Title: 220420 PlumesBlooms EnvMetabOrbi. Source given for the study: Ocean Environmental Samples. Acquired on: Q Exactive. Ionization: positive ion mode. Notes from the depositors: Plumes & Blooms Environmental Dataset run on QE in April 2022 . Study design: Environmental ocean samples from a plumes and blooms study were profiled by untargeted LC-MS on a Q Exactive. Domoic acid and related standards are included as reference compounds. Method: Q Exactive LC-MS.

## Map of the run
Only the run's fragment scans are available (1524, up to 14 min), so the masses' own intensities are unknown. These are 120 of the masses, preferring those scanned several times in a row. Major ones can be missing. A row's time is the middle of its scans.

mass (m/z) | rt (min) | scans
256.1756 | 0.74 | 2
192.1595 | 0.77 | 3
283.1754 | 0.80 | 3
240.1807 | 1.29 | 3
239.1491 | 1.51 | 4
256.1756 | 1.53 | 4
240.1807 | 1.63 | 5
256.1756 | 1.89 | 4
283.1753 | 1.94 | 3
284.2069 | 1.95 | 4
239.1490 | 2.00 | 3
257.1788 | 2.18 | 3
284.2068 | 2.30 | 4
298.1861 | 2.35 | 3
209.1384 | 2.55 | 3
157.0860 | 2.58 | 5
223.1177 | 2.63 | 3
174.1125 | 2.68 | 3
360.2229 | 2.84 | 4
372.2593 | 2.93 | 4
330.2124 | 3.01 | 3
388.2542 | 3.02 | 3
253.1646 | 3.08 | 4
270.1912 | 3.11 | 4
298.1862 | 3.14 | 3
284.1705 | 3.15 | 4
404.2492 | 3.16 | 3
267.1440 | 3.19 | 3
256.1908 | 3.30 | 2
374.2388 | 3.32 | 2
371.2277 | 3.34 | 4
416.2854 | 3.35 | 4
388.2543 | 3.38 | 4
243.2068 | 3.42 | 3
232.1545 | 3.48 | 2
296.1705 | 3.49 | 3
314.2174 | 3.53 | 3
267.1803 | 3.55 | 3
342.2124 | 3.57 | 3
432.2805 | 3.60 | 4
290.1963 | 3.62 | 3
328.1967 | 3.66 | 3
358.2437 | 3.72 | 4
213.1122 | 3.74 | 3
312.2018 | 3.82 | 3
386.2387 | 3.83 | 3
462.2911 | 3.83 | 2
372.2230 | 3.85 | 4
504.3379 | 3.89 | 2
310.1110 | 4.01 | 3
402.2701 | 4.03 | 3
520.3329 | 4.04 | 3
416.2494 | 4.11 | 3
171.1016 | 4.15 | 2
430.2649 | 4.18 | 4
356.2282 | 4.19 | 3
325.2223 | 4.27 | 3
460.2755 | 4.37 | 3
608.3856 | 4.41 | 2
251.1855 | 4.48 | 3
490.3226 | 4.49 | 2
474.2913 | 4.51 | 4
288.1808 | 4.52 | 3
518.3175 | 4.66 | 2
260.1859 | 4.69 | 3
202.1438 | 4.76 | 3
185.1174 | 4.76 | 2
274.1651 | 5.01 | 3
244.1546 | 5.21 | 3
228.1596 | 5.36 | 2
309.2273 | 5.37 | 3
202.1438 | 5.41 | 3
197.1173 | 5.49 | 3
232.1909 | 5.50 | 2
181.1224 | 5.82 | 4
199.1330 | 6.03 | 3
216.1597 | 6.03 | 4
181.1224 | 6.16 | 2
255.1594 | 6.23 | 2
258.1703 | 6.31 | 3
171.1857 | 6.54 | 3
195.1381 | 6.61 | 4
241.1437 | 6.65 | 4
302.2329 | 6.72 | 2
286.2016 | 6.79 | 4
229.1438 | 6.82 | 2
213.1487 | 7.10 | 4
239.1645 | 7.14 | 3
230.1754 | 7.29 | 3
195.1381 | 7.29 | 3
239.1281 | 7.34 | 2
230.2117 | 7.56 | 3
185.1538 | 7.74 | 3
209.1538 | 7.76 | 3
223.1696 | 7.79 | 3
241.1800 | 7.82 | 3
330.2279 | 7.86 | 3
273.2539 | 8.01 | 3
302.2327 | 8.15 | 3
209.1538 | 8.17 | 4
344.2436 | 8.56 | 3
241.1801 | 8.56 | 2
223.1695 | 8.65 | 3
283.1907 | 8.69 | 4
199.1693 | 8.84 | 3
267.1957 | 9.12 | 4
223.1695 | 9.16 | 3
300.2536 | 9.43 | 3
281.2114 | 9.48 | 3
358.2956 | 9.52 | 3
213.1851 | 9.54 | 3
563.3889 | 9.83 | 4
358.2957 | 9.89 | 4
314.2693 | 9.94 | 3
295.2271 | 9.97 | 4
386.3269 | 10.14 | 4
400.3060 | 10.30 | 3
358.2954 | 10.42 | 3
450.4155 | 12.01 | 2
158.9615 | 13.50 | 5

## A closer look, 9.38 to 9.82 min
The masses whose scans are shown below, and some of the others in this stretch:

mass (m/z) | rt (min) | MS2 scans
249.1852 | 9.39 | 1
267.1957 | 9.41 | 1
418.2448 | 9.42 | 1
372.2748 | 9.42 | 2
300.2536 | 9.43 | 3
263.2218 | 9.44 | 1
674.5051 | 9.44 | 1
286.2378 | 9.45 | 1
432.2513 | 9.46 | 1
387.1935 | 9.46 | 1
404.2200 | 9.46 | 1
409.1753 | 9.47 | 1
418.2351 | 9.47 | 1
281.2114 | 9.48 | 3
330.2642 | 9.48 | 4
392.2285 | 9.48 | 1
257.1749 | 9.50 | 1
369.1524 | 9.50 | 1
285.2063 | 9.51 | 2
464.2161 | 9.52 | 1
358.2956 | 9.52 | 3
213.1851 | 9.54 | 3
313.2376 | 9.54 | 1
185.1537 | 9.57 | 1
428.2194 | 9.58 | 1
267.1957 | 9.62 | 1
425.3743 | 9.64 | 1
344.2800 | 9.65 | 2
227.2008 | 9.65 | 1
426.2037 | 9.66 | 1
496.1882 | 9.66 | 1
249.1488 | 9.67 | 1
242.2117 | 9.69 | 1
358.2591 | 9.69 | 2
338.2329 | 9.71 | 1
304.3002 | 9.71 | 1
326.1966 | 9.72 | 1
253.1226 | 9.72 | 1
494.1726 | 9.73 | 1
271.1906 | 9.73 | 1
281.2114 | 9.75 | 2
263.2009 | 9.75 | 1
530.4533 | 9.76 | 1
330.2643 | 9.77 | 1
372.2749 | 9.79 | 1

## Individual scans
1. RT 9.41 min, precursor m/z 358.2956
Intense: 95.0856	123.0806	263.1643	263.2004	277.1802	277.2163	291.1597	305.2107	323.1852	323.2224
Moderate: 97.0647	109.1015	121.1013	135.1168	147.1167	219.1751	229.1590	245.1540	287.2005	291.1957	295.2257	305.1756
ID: Likely formula C20H36O4 ([M+NH4]+, ion C20H40NO4+). Some main peaks are unassigned, so the spectrum may be mixed.

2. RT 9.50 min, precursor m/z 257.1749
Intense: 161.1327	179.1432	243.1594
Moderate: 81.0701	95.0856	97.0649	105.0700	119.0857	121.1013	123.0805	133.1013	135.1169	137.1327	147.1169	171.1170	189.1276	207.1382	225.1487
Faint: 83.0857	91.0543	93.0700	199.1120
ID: Ion formula C14H25O4+; adduct and structure open. Confidence 1.00.
Peak formulas, by exact mass:
- m/z 243.1594 C13H23O4+
- m/z 225.1487 C13H21O3+
- m/z 207.1382 C13H19O2+
- m/z 189.1276 C13H17O+
- m/z 179.1432 C12H19O+
- m/z 171.1170 C13H15+
- m/z 161.1327 C12H17+
- m/z 147.1169 C11H15+
- m/z 137.1327 C10H17+
- m/z 135.1169 C10H15+
- m/z 133.1013 C10H13+
- m/z 119.0857 C9H11+
- m/z 105.0700 C8H9+
- m/z 97.0649 C6H9O+
- m/z 95.0856 C7H11+
- m/z 93.0700 C7H9+
- m/z 91.0543 C7H7+
- m/z 83.0857 C6H11+
- m/z 81.0701 C6H9+

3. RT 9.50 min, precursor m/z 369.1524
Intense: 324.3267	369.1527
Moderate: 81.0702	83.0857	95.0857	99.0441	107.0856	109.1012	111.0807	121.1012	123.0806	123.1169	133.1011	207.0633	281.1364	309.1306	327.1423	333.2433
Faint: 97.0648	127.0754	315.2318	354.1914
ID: Likely formula C16H26O8 ([M+Na]+, ion C16H26NaO8+). Confidence 0.81.
Peak formulas, by exact mass:
- m/z 369.1527 precursor
- m/z 327.1423 C14H24NaO7+
- m/z 309.1306 C14H22NaO6+
- m/z 281.1364 C13H22NaO5+
- m/z 207.0633 C9H12NaO4+
- m/z 133.1011 C10H13+
- m/z 127.0754 C7H11O2+
- m/z 123.1169 C9H15+
- m/z 111.0807 C7H11O+
- m/z 109.1012 C8H13+
- m/z 107.0856 C8H11+
- m/z 99.0441 C5H7O2+
- m/z 97.0648 C6H9O+
- m/z 95.0857 C7H11+
- m/z 83.0857 C6H11+
- m/z 81.0702 C6H9+

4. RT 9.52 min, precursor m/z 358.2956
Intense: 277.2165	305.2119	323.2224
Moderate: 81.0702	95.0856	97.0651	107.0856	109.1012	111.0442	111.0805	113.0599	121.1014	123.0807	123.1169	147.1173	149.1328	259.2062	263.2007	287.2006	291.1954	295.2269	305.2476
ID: Best ion formula, uncertain: C20H40NO4+. This scan alone may not settle the call. Confidence 0.71.
Peak formulas, by exact mass:
- m/z 305.2476 C20H33O2+
- m/z 295.2269 C18H31O3+
- m/z 277.2165 C18H29O2+
- m/z 263.2007 C17H27O2+
- m/z 259.2062 C18H27O+
- m/z 149.1328 C11H17+
- m/z 147.1173 C11H15+
- m/z 123.1169 C9H15+
- m/z 113.0599 C6H9O2+
- m/z 111.0805 C7H11O+
- m/z 111.0442 C6H7O2+
- m/z 109.1012 C8H13+
- m/z 107.0856 C8H11+
- m/z 97.0651 C6H9O+
- m/z 95.0856 C7H11+
- m/z 81.0702 C6H9+

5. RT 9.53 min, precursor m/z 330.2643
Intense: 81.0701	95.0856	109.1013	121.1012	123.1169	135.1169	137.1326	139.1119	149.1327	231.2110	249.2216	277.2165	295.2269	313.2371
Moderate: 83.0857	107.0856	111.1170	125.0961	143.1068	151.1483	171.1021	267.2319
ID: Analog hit: Nephrosteranic acid | CCCCCCCCCCCC1OC(=O)C(C)C1C(=O)O | [M+NH4]+ | delta +14.0157 | +CH2. Ion C18H36NO4+, neutral C18H32O4. Treat the relationship as a lead only.
Peak formulas, by exact mass:
- m/z 313.2371 C18H33O4+
- m/z 295.2269 C18H31O3+
- m/z 277.2165 C18H29O2+
- m/z 267.2319 C17H31O2+
- m/z 249.2216 C17H29O+
- m/z 231.2110 C17H27+
- m/z 151.1483 C11H19+
- m/z 149.1327 C11H17+
- m/z 137.1326 C10H17+
- m/z 135.1169 C10H15+
- m/z 123.1169 C9H15+
- m/z 111.1170 C8H15+
- m/z 109.1013 C8H13+
- m/z 107.0856 C8H11+
- m/z 95.0856 C7H11+
- m/z 83.0857 C6H11+
- m/z 81.0701 C6H9+

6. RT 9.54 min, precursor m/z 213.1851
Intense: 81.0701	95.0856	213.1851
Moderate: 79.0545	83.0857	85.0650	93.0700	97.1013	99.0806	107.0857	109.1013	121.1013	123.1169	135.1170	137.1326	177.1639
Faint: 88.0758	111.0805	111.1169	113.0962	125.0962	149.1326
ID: Likely formula C13H24O2 ([M+H]+, ion C13H25O2+). Confidence 0.90.
Peak formulas, by exact mass:
- m/z 213.1851 precursor
- m/z 177.1639 C13H21+
- m/z 149.1326 C11H17+
- m/z 137.1326 C10H17+
- m/z 135.1170 C10H15+
- m/z 123.1169 C9H15+
- m/z 113.0962 C7H13O+
- m/z 109.1013 C8H13+
- m/z 107.0857 C8H11+
- m/z 99.0806 C6H11O+
- m/z 97.1013 C7H13+
- m/z 95.0856 C7H11+
- m/z 93.0700 C7H9+
- m/z 85.0650 C5H9O+
- m/z 83.0857 C6H11+
- m/z 81.0701 C6H9+
- m/z 79.0545 C6H7+

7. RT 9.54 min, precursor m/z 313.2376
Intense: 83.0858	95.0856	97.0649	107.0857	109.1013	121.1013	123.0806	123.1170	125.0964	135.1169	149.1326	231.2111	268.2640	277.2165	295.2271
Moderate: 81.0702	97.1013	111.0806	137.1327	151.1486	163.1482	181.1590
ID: Ion formula C18H33O4+; adduct and structure open. Confidence 1.00.
Peak formulas, by exact mass:
- m/z 295.2271 C18H31O3+
- m/z 277.2165 C18H29O2+
- m/z 231.2111 C17H27+
- m/z 181.1590 C12H21O+
- m/z 163.1482 C12H19+
- m/z 151.1486 C11H19+
- m/z 149.1326 C11H17+
- m/z 137.1327 C10H17+
- m/z 135.1169 C10H15+
- m/z 125.0964 C8H13O+
- m/z 123.1170 C9H15+
- m/z 111.0806 C7H11O+
- m/z 109.1013 C8H13+
- m/z 107.0857 C8H11+
- m/z 97.1013 C7H13+
- m/z 97.0649 C6H9O+
- m/z 95.0856 C7H11+
- m/z 83.0858 C6H11+
- m/z 81.0702 C6H9+

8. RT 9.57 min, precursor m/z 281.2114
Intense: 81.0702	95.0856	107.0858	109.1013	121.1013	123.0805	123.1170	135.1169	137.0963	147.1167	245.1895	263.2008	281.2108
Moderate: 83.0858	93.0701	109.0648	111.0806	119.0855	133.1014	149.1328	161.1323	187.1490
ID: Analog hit: FA 18:2;O3 | [M+H-2H2O]+ | delta -12.0000 | -C. That gives C17H29O3+. The scaffold is a hypothesis.
Peak formulas, by exact mass:
- m/z 281.2108 precursor
- m/z 263.2008 C17H27O2+
- m/z 245.1895 C17H25O+
- m/z 161.1323 C12H17+
- m/z 149.1328 C11H17+
- m/z 147.1167 C11H15+
- m/z 137.0963 C9H13O+
- m/z 135.1169 C10H15+
- m/z 133.1014 C10H13+
- m/z 123.1170 C9H15+
- m/z 119.0855 C9H11+
- m/z 111.0806 C7H11O+
- m/z 109.1013 C8H13+
- m/z 109.0648 C7H9O+
- m/z 107.0858 C8H11+
- m/z 95.0856 C7H11+
- m/z 93.0701 C7H9+
- m/z 83.0858 C6H11+
- m/z 81.0702 C6H9+

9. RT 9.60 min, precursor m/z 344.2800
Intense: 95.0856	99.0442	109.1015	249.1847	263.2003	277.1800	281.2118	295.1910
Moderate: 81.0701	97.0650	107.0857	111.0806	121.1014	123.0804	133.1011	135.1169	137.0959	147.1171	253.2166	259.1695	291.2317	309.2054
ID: Likely formula C19H34O4 ([M+NH4]+, ion C19H38NO4+). Confidence 0.91.
Peak formulas, by exact mass:
- m/z 291.2317 C19H31O2+
- m/z 281.2118 C17H29O3+
- m/z 263.2003 C17H27O2+
- m/z 253.2166 C16H29O2+
- m/z 249.1847 C16H25O2+
- m/z 147.1171 C11H15+
- m/z 137.0959 C9H13O+
- m/z 135.1169 C10H15+
- m/z 133.1011 C10H13+
- m/z 111.0806 C7H11O+
- m/z 109.1015 C8H13+
- m/z 107.0857 C8H11+
- m/z 99.0442 C5H7O2+
- m/z 97.0650 C6H9O+
- m/z 95.0856 C7H11+
- m/z 81.0701 C6H9+

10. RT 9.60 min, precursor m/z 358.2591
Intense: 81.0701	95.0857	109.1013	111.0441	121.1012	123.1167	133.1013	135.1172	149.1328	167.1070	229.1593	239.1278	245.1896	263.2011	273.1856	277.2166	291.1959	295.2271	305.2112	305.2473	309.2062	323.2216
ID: Ion formula C19H36NO5+; adduct and structure open. Confidence 1.00.
Peak formulas, by exact mass:
- m/z 323.2216 C19H31O4+
- m/z 309.2062 C18H29O4+
- m/z 305.2112 C19H29O3+
- m/z 295.2271 C18H31O3+
- m/z 291.1959 C18H27O3+
- m/z 277.2166 C18H29O2+
- m/z 273.1856 C18H25O2+
- m/z 263.2011 C17H27O2+
- m/z 245.1896 C17H25O+
- m/z 229.1593 C16H21O+
- m/z 167.1070 C10H15O2+
- m/z 149.1328 C11H17+
- m/z 135.1172 C10H15+
- m/z 133.1013 C10H13+
- m/z 123.1167 C9H15+
- m/z 111.0441 C6H7O2+
- m/z 109.1013 C8H13+
- m/z 95.0857 C7H11+
- m/z 81.0701 C6H9+

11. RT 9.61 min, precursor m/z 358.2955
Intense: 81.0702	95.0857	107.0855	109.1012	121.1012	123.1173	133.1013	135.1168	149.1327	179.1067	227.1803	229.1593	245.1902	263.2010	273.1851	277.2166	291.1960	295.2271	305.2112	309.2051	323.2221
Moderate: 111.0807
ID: Best ion formula, uncertain: C20H40NO4+. This scan alone may not settle the call. Confidence 0.76.
Peak formulas, by exact mass:
- m/z 295.2271 C18H31O3+
- m/z 277.2166 C18H29O2+
- m/z 263.2010 C17H27O2+
- m/z 245.1902 C17H25O+
- m/z 227.1803 C17H23+
- m/z 179.1067 C11H15O2+
- m/z 149.1327 C11H17+
- m/z 135.1168 C10H15+
- m/z 133.1013 C10H13+
- m/z 123.1173 C9H15+
- m/z 111.0807 C7H11O+
- m/z 109.1012 C8H13+
- m/z 107.0855 C8H11+
- m/z 95.0857 C7H11+
- m/z 81.0702 C6H9+

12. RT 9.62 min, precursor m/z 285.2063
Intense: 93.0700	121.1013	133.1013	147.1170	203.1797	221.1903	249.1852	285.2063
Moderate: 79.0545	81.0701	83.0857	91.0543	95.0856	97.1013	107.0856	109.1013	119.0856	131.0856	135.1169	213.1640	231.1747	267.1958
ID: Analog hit: 8-hydroxy-8-(3-octyloxiran-2-yl)octanoic acid | CCCCCCCCC1OC1C(O)CCCCCCC(=O)O | [M+H]+ | delta -30.0470 | -C2H6. Formula C16H28O4, [M+H]+. The link is tentative.
Peak formulas, by exact mass:
- m/z 285.2063 precursor
- m/z 249.1852 C16H25O2+
- m/z 231.1747 C16H23O+
- m/z 221.1903 C15H25O+
- m/z 213.1640 C16H21+
- m/z 203.1797 C15H23+
- m/z 147.1170 C11H15+
- m/z 135.1169 C10H15+
- m/z 131.0856 C10H11+
- m/z 119.0856 C9H11+
- m/z 109.1013 C8H13+
- m/z 107.0856 C8H11+
- m/z 97.1013 C7H13+
- m/z 95.0856 C7H11+
- m/z 93.0700 C7H9+
- m/z 91.0543 C7H7+
- m/z 83.0857 C6H11+
- m/z 81.0701 C6H9+
- m/z 79.0545 C6H7+

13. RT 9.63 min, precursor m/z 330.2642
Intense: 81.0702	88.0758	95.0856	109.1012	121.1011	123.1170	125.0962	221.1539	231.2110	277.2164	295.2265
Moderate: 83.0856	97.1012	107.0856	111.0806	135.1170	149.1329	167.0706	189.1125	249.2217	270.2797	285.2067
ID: Ion formula C18H36NO4+; adduct and structure open. Confidence 1.00.
Peak formulas, by exact mass:
- m/z 295.2265 C18H31O3+
- m/z 285.2067 C16H29O4+
- m/z 277.2164 C18H29O2+
- m/z 249.2217 C17H29O+
- m/z 231.2110 C17H27+
- m/z 189.1125 C9H17O4+
- m/z 167.0706 C9H11O3+
- m/z 149.1329 C11H17+
- m/z 135.1170 C10H15+
- m/z 125.0962 C8H13O+
- m/z 123.1170 C9H15+
- m/z 111.0806 C7H11O+
- m/z 109.1012 C8H13+
- m/z 107.0856 C8H11+
- m/z 97.1012 C7H13+
- m/z 95.0856 C7H11+
- m/z 83.0856 C6H11+
- m/z 81.0702 C6H9+

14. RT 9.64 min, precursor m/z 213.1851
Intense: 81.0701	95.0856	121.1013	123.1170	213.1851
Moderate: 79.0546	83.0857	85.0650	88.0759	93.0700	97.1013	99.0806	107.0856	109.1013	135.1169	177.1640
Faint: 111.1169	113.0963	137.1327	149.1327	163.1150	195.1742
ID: Ion formula C13H25O2+; adduct and structure open. Confidence 1.00.
Peak formulas, by exact mass:
- m/z 213.1851 precursor
- m/z 195.1742 C13H23O+
- m/z 177.1640 C13H21+
- m/z 149.1327 C11H17+
- m/z 137.1327 C10H17+
- m/z 135.1169 C10H15+
- m/z 123.1170 C9H15+
- m/z 113.0963 C7H13O+
- m/z 111.1169 C8H15+
- m/z 109.1013 C8H13+
- m/z 107.0856 C8H11+
- m/z 99.0806 C6H11O+
- m/z 97.1013 C7H13+
- m/z 95.0856 C7H11+
- m/z 93.0700 C7H9+
- m/z 85.0650 C5H9O+
- m/z 83.0857 C6H11+
- m/z 81.0701 C6H9+
- m/z 79.0546 C6H7+

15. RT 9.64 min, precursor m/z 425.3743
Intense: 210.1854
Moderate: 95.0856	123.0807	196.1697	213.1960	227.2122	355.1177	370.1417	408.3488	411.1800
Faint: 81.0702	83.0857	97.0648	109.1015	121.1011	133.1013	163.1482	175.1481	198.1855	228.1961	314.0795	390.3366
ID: Best ion formula, uncertain: C25H49N2O3+. Confidence 0.83.
Peak formulas, by exact mass:
- m/z 408.3488 C25H46NO3+
- m/z 228.1961 C13H26NO2+
- m/z 227.2122 C13H27N2O+
- m/z 213.1960 C12H25N2O+
- m/z 210.1854 C13H24NO+
- m/z 196.1697 C12H22NO+
- m/z 95.0856 C7H11+

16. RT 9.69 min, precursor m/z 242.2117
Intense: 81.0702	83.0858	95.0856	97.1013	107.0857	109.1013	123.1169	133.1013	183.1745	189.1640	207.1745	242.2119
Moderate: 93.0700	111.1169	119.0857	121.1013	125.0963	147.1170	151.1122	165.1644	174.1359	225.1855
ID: Ion formula C14H28NO2+; adduct and structure open. Confidence 1.00.
Peak formulas, by exact mass:
- m/z 242.2119 precursor
- m/z 225.1855 C14H25O2+
- m/z 207.1745 C14H23O+
- m/z 189.1640 C14H21+
- m/z 183.1745 C12H23O+
- m/z 165.1644 C12H21+
- m/z 147.1170 C11H15+
- m/z 133.1013 C10H13+
- m/z 125.0963 C8H13O+
- m/z 123.1169 C9H15+
- m/z 119.0857 C9H11+
- m/z 111.1169 C8H15+
- m/z 109.1013 C8H13+
- m/z 107.0857 C8H11+
- m/z 97.1013 C7H13+
- m/z 95.0856 C7H11+
- m/z 93.0700 C7H9+
- m/z 83.0858 C6H11+
- m/z 81.0702 C6H9+

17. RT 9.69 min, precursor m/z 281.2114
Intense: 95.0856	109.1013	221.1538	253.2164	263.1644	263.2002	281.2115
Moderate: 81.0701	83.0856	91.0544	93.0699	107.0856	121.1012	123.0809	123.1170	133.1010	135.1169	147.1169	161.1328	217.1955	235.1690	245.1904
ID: Ion formula C17H29O3+; adduct and structure open. Confidence 0.97.
Peak formulas, by exact mass:
- m/z 281.2115 precursor
- m/z 263.2002 C17H27O2+
- m/z 253.2164 C16H29O2+
- m/z 245.1904 C17H25O+
- m/z 235.1690 C15H23O2+
- m/z 221.1538 C14H21O2+
- m/z 217.1955 C16H25+
- m/z 161.1328 C12H17+
- m/z 147.1169 C11H15+
- m/z 135.1169 C10H15+
- m/z 133.1010 C10H13+
- m/z 123.1170 C9H15+
- m/z 109.1013 C8H13+
- m/z 107.0856 C8H11+
- m/z 95.0856 C7H11+
- m/z 93.0699 C7H9+
- m/z 91.0544 C7H7+
- m/z 83.0856 C6H11+
- m/z 81.0701 C6H9+

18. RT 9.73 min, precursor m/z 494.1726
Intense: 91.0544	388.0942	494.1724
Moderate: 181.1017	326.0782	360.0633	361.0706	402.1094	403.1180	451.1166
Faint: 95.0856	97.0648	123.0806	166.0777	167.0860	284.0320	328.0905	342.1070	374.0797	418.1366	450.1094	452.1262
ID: Small ions: 91.0544 C7H7+. Ranked ion formulas (unconfirmed): C24H29N3NaO5S+, score 0.10. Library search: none.

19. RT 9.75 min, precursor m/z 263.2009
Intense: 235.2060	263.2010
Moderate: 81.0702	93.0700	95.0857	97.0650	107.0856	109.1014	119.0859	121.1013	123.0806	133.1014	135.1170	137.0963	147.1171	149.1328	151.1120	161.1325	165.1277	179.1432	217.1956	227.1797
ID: Ion formula C17H27O2+; adduct and structure open. May be an in-source fragment. Confidence 1.00.
Peak formulas, by exact mass:
- m/z 263.2010 precursor
- m/z 235.2060 C16H27O+
- m/z 227.1797 C17H23+
- m/z 217.1956 C16H25+
- m/z 179.1432 C12H19O+
- m/z 165.1277 C11H17O+
- m/z 161.1325 C12H17+
- m/z 151.1120 C10H15O+
- m/z 149.1328 C11H17+
- m/z 147.1171 C11H15+
- m/z 137.0963 C9H13O+
- m/z 135.1170 C10H15+
- m/z 133.1014 C10H13+
- m/z 119.0859 C9H11+
- m/z 109.1014 C8H13+
- m/z 107.0856 C8H11+
- m/z 97.0650 C6H9O+
- m/z 95.0857 C7H11+
- m/z 93.0700 C7H9+
- m/z 81.0702 C6H9+

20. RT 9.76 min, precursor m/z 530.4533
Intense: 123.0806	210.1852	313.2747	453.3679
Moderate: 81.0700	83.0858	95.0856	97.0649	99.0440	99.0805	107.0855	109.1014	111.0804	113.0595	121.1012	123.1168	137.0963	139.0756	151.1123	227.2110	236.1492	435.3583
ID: Small ions: 151.1123 C10H15O+, 139.0756 C8H11O2+, 137.0963 C9H13O+, 123.1168 C9H15+, 113.0595 C6H9O2+, 111.0804 C7H11O+, 109.1014 C8H13+, 107.0855 C8H11+, 99.0805 C6H11O+, 99.0440 C5H7O2+, 97.0649 C6H9O+, 95.0856 C7H11+, 83.0858 C6H11+, 81.0700 C6H9+. Ranked ion formulas (unconfirmed): C29H60N3O5+, score 0.11. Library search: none.

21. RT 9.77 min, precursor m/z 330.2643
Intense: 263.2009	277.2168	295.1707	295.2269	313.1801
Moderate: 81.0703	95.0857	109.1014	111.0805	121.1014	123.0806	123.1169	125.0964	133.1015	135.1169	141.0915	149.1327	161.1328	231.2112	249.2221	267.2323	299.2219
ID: Likely formula C18H32O4 ([M+NH4]+, ion C18H36NO4+). Confidence 0.97.
Peak formulas, by exact mass:
- m/z 299.2219 C17H31O4+
- m/z 295.2269 C18H31O3+
- m/z 277.2168 C18H29O2+
- m/z 267.2323 C17H31O2+
- m/z 263.2009 C17H27O2+
- m/z 249.2221 C17H29O+
- m/z 231.2112 C17H27+
- m/z 161.1328 C12H17+
- m/z 149.1327 C11H17+
- m/z 141.0915 C8H13O2+
- m/z 135.1169 C10H15+
- m/z 133.1015 C10H13+
- m/z 125.0964 C8H13O+
- m/z 123.1169 C9H15+
- m/z 111.0805 C7H11O+
- m/z 109.1014 C8H13+
- m/z 95.0857 C7H11+
- m/z 81.0703 C6H9+

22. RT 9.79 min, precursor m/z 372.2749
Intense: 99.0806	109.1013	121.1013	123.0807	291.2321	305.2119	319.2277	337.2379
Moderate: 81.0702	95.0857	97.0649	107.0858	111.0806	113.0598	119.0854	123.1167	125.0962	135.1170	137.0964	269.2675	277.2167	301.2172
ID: Likely formula C20H34O5 ([M+NH4]+, ion C20H38NO5+). Confidence 0.96.
Peak formulas, by exact mass:
- m/z 337.2379 C20H33O4+
- m/z 319.2277 C20H31O3+
- m/z 305.2119 C19H29O3+
- m/z 301.2172 C20H29O2+
- m/z 291.2321 C19H31O2+
- m/z 277.2167 C18H29O2+
- m/z 137.0964 C9H13O+
- m/z 135.1170 C10H15+
- m/z 125.0962 C8H13O+
- m/z 123.1167 C9H15+
- m/z 119.0854 C9H11+
- m/z 113.0598 C6H9O2+
- m/z 111.0806 C7H11O+
- m/z 109.1013 C8H13+
- m/z 107.0858 C8H11+
- m/z 99.0806 C6H11O+
- m/z 97.0649 C6H9O+
- m/z 95.0857 C7H11+
- m/z 81.0702 C6H9+

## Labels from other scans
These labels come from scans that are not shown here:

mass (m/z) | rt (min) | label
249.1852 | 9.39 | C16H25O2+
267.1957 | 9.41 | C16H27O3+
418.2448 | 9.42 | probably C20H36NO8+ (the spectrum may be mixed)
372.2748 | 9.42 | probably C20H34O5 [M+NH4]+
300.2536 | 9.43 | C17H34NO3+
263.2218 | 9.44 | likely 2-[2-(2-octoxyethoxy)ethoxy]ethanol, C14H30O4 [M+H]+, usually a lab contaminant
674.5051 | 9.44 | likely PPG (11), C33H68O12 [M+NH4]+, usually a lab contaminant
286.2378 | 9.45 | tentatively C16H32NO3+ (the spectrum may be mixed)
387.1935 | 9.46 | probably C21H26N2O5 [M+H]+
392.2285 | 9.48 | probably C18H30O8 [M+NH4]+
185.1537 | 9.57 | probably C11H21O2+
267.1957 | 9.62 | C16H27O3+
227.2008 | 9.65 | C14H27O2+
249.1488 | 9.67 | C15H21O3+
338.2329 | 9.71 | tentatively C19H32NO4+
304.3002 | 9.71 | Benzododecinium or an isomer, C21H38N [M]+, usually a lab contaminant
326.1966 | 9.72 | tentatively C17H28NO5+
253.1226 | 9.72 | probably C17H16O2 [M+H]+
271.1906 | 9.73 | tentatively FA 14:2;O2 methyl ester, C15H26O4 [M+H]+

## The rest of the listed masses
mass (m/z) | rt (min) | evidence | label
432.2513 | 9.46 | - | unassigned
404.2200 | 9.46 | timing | probably [M+NH4]+ of the molecule that gives 387.1935 (C21H26N2O5)
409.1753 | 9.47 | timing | probably [M+Na]+ of the molecule that gives 387.1935 (C21H26N2O5)
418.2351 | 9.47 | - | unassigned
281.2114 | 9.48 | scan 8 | C17H29O3+
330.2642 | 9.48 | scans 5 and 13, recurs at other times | probably C18H32O4 [M+NH4]+ (perhaps background, or a peak's tail)
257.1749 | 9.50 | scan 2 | C14H25O4+
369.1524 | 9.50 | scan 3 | probably C16H26O8 [M+Na]+
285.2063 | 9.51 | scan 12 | probably C16H28O4 [M+H]+
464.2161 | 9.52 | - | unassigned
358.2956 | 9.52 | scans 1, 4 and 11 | probably C20H36O4 [M+NH4]+ (the spectrum may be mixed)
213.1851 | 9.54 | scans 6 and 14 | probably C13H24O2 [M+H]+
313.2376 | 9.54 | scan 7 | C18H33O4+
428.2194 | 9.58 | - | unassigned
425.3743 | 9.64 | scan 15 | tentatively C25H49N2O3+
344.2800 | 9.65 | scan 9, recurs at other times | probably C19H34O4 [M+NH4]+ (perhaps background, or a peak's tail)
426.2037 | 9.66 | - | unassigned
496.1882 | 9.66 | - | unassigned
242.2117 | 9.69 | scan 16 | C14H28NO2+
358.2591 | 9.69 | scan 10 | C19H36NO5+
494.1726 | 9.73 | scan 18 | unassigned
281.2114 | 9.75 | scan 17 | C17H29O3+
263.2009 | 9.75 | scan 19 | C17H27O2+
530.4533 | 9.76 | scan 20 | unassigned
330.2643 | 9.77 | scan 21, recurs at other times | probably C18H32O4 [M+NH4]+ (perhaps background, or a peak's tail)
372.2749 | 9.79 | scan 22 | probably C20H34O5 [M+NH4]+

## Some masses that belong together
- At 9.46 min, 3 masses probably come from one molecule, C21H26N2O5: 387.1935 [M+H]+, 409.1753 [M+Na]+ and 404.2200 [M+NH4]+.